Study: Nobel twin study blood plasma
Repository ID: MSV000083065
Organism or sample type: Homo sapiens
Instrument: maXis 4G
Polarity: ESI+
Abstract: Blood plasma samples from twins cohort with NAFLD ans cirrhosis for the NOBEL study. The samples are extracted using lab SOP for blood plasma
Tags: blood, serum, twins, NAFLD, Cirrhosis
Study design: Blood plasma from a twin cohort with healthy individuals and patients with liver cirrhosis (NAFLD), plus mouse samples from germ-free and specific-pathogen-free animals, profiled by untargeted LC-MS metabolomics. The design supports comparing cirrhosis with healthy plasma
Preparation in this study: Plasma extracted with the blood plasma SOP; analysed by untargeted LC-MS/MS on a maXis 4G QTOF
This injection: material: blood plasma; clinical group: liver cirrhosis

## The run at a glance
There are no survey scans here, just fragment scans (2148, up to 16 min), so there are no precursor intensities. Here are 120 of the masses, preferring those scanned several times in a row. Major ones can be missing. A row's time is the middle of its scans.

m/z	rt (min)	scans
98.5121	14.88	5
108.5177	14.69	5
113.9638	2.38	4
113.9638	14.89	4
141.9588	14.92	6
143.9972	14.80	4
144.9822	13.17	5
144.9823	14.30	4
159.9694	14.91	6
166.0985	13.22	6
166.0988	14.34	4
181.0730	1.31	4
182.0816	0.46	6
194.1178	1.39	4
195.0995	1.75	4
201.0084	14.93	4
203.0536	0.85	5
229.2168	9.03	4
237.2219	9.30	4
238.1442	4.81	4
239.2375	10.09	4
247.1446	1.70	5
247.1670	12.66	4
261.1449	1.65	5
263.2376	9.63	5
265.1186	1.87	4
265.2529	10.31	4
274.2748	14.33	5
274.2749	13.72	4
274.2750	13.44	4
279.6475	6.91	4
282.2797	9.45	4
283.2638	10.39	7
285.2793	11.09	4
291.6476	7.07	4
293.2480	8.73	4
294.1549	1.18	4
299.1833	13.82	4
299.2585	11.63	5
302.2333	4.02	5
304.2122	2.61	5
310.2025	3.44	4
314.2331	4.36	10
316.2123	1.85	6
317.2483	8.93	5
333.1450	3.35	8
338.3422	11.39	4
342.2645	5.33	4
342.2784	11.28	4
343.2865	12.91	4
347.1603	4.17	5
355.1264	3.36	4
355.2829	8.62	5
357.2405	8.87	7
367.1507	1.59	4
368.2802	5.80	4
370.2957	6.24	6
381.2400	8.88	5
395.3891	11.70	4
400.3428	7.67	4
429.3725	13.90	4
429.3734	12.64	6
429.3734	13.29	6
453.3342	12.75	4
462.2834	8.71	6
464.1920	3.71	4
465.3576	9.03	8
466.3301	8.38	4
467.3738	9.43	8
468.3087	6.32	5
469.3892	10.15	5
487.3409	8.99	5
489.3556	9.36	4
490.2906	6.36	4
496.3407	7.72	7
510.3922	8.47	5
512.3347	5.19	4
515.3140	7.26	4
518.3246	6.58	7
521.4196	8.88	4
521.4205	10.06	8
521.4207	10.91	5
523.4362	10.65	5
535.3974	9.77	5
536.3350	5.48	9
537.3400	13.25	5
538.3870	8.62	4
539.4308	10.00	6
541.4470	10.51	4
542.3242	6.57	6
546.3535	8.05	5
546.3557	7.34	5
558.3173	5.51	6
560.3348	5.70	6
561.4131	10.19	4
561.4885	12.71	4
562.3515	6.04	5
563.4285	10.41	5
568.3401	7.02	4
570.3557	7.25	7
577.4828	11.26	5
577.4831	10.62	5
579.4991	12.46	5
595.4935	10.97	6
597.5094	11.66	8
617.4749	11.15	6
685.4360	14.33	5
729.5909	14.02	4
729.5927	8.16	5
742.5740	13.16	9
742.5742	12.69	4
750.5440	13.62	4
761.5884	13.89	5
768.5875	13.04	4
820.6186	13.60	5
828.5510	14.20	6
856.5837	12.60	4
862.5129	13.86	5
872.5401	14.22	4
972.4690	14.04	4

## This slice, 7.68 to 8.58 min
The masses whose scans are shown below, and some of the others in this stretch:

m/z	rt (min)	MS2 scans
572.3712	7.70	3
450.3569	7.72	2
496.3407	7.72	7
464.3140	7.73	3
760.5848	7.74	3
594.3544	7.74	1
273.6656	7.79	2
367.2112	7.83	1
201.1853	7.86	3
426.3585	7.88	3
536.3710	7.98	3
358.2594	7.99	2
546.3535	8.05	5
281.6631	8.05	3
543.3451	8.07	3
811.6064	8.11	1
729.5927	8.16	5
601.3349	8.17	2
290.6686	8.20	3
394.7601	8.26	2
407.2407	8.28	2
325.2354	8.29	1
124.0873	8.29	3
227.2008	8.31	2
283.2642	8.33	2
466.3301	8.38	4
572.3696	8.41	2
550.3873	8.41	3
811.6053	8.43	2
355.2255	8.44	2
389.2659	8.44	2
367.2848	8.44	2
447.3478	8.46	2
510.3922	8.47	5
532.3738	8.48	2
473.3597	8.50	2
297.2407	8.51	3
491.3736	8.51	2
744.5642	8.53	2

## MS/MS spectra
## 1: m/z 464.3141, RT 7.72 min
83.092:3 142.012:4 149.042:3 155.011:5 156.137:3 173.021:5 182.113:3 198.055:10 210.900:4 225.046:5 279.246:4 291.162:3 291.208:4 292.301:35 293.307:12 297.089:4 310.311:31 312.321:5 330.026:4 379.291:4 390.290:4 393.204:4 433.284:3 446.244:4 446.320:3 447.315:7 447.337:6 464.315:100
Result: Tentatively the lipid LPE O-18:2 (C23H46NO6P, [M+H]+). (p = 0.58).
Peak assignments: 155.011 = C3H8O5P+; 173.021 = C3H10O6P+; 291.208 = C15H32O3P+ loss of C8H15NO3; 292.301 = C20H38N+ loss of C3H9O6P; 310.311 = C20H40NO+ loss of C3H7O5P; 464.315 = C23H47NO6P+ precursor

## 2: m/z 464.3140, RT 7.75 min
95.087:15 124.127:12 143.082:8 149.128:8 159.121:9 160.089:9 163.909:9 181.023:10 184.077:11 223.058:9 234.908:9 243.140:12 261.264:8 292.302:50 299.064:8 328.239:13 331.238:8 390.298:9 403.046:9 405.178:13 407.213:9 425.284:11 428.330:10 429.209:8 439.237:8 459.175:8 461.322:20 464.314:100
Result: Composition C23H47NO6P+; not identified further. A better scan would help confirm this.

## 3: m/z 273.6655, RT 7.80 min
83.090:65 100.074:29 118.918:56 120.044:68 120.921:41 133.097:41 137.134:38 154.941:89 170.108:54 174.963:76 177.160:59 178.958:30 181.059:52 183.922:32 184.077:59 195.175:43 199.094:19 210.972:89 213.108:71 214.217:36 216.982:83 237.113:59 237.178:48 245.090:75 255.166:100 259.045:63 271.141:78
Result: Likely inorganic or metal-containing ion. A better scan would help confirm this. (p = 0.78)

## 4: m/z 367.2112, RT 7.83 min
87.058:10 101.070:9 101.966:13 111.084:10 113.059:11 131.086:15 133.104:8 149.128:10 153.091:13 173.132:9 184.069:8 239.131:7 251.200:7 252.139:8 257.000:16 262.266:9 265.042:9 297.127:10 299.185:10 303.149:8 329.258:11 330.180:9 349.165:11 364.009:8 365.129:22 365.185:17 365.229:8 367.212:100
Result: Fragments with one fitting formula: 149.128 C6H17N2O2+, 131.086 C10H11+.

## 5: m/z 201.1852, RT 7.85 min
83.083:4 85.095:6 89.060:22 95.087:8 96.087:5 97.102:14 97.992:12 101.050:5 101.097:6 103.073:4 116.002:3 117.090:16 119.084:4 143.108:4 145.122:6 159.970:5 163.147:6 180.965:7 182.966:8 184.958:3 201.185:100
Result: Composition C12H25O2+; not identified further.

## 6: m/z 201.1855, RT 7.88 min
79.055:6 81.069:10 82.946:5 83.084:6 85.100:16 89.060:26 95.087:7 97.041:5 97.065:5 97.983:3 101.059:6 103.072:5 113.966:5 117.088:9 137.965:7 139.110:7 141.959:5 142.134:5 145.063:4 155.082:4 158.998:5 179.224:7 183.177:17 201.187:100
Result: Fragments with one fitting formula: 89.060 C4H9O2+.

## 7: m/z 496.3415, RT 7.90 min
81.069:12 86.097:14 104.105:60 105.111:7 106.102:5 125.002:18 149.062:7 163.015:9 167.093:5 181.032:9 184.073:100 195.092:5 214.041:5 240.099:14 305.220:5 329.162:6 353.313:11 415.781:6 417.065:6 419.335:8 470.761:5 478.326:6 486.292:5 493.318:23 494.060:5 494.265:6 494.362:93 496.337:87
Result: Composition C24H51NO7P+; not identified further. A better scan would help confirm this.

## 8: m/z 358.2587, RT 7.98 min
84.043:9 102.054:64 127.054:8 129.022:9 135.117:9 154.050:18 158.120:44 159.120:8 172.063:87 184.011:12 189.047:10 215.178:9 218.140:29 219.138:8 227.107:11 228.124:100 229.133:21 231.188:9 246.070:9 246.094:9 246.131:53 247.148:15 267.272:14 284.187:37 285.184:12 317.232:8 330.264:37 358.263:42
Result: Tentative composition C19H36NO5+. (p = 0.80).
Possible structures for C19H35NO5 [M+H]+ (probability): CC(C)C(C)C(=O)NC(CCC(=O)OC(C)(C)C)C(=O)OC(C)(C)C: 0.14; none of these: 0.86
Peak assignments: 102.054 = C4H8NO2+; 127.054 = C10H7+; 135.117 = C10H15+; 154.050 = C7H8NO3+; 218.140 = C10H20NO4+ loss of C9H16O; 228.124 = C11H18NO4+ loss of C8H18O; 284.187 = C15H26NO4+ loss of C4H10O; 317.232 = C17H33O5+ loss of C2H3N; 330.264 = C18H36NO4+ loss of CO; 358.263 = C19H36NO5+ precursor

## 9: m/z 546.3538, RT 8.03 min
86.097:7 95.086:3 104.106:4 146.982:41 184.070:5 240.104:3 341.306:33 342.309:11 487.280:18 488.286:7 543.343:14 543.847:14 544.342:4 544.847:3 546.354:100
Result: Likely the lipid LPC 18:0 (C26H54NO7P, [M+Na]+). (p = 0.76).
Peak assignments: 86.097 = C5H12N+; 95.086 = C7H11+; 104.106 = C5H14NO+; 146.982 = C2H5NaO4P+; 341.306 = C21H41O3+; 487.280 = C23H45NaO7P+ loss of C3H9N; 546.354 = C26H54NNaO7P+ precursor

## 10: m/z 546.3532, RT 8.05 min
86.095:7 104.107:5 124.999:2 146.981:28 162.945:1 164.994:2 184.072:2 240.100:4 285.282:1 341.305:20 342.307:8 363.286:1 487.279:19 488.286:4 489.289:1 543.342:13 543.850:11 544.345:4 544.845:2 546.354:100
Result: Likely the lipid LPC 18:0 (C26H54NO7P, [M+Na]+). (p = 0.76).
Peak assignments: 104.107 = C5H14NO+; 146.981 = C2H5NaO4P+; 341.305 = C21H41O3+; 363.286 = C21H40NaO3+ loss of C5H14NO4P; 487.279 = C23H45NaO7P+ loss of C3H9N; 546.354 = C26H54NNaO7P+ precursor

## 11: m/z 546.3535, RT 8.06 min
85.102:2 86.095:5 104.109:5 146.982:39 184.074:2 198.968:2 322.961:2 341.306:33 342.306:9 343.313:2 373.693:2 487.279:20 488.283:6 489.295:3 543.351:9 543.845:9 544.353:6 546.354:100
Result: Likely the lipid LPC 18:0 (C26H54NO7P, [M+Na]+). (p = 0.75).
Peak assignments: 85.102 = C6H13+; 146.982 = C2H5NaO4P+; 341.306 = C21H41O3+; 487.279 = C23H45NaO7P+ loss of C3H9N; 489.295 = C23H47NaO7P+ loss of C3H7N; 546.354 = C26H54NNaO7P+ precursor

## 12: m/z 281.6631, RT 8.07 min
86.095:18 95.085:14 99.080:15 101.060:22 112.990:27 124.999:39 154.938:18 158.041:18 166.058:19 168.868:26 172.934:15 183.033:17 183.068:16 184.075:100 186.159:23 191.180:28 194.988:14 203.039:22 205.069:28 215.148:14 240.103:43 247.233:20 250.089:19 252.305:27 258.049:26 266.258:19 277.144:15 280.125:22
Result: No annotation.

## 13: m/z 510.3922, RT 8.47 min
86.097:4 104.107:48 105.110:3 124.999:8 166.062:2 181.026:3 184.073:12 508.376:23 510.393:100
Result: C26H57NO6P+; most likely C26H56NO6P as [M+H]+. No structure assigned. (p = 0.98).
Peak assignments: 86.097 = C5H12N+; 104.107 = C5H14NO+; 124.999 = C2H6O4P+; 166.062 = C5H13NO3P+; 181.026 = C5H10O5P+; 184.073 = C5H15NO4P+; 510.393 = C26H57NO6P+ precursor

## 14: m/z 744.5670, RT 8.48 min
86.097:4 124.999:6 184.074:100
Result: Tentatively the lipid SM 35:4;O3 (C40H75N2O7P, [M+NH4]+). (p = 0.58).
Peak assignments: 86.097 = C5H12N+; 124.999 = C4HN2O3+; 184.074 = C5H15NO4P+

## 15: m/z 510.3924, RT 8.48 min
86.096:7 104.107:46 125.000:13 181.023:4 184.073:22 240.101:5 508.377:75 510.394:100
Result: Composition C26H57NO6P+; not identified further. (p = 1.00). Likely class: Glycerophospholipids.
Peak assignments: 86.096 = C5H12N+; 104.107 = C5H14NO+; 125.000 = C2H6O4P+; 184.073 = C5H15NO4P+; 510.394 = C26H57NO6P+ precursor

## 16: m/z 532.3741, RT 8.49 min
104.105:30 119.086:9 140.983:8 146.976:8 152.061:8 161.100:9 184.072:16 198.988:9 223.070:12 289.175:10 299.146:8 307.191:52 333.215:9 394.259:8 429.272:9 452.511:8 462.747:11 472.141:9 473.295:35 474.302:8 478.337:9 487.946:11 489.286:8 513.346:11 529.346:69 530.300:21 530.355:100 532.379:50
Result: Appears at about the same time as scan 13, and together they fit one molecule, C26H56NO6P, as [M+H]+ there and [M+Na]+ here. That would make the ion C26H56NNaO6P+.

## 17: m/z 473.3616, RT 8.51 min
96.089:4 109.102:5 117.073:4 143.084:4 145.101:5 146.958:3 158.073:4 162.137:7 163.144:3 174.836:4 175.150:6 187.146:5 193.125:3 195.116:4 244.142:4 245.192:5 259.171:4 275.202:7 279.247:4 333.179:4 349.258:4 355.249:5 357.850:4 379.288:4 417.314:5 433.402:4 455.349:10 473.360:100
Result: Composition C30H49O4+; not identified further. A better scan would help confirm this.

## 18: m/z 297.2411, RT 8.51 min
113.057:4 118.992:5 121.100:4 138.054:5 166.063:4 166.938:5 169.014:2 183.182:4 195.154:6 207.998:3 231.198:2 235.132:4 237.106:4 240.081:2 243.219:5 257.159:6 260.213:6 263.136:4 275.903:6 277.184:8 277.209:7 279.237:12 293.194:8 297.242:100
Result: Tentative composition C18H33O3+. A better scan would help confirm this.

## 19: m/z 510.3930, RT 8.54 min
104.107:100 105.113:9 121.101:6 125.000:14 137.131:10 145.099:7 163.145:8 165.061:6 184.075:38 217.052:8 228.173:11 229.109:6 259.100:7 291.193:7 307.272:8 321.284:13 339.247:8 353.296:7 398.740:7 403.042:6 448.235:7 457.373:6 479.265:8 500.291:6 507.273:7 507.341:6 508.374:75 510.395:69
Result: C26H57NO6P+; most likely C26H56NO6P as [M+H]+. No structure assigned.

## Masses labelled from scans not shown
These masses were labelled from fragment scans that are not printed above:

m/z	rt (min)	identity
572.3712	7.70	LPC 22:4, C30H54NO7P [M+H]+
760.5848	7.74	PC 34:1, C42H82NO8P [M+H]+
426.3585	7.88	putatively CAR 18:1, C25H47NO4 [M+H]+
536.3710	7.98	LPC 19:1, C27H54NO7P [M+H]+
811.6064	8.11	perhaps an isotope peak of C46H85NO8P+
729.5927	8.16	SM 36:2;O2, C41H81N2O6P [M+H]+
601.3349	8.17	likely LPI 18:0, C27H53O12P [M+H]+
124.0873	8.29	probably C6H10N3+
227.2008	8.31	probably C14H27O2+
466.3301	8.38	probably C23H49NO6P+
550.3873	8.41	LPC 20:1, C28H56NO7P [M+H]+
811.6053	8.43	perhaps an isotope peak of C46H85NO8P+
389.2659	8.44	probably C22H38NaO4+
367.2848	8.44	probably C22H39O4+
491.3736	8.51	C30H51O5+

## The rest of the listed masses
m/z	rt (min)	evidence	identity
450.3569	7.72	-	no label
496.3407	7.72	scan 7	probably C24H51NO7P+
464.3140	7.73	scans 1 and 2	tentatively LPE O-18:2, C23H46NO6P [M+H]+
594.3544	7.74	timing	probably [M+Na]+ of the molecule that gives 572.3712 (LPC 22:4)
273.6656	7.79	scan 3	probably an inorganic or metal-containing ion
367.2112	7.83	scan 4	no label
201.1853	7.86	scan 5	probably C12H25O2+
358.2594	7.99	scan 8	tentatively C19H36NO5+
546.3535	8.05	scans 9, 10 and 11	likely LPC 18:0, C26H54NO7P [M+Na]+
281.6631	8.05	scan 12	no label
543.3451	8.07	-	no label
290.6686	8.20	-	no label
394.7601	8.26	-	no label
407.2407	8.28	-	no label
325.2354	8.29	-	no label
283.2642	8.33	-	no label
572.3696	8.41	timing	probably [M+Na]+ of the molecule that gives 550.3873 (LPC 20:1)
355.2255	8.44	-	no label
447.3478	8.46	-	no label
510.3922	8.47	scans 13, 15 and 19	probably C26H56NO6P [M+H]+
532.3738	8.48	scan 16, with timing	probably [M+Na]+ of the molecule that gives 510.3922 (C26H56NO6P)
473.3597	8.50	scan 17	probably C30H49O4+
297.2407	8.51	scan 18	tentatively C18H33O3+
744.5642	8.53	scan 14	tentatively SM 35:4;O3, C40H75N2O7P [M+NH4]+

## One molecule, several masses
- At 7.70 min, 2 masses probably come from one molecule, LPC 22:4 (C30H54NO7P): 572.3712 [M+H]+ and 594.3544 [M+Na]+.
- At 8.41 min, 2 masses probably come from one molecule, LPC 20:1 (C28H56NO7P): 550.3873 [M+H]+ and 572.3696 [M+Na]+.
- At 8.47 min, 2 masses probably come from one molecule, C26H56NO6P: 510.3922 [M+H]+ and 532.3738 [M+Na]+.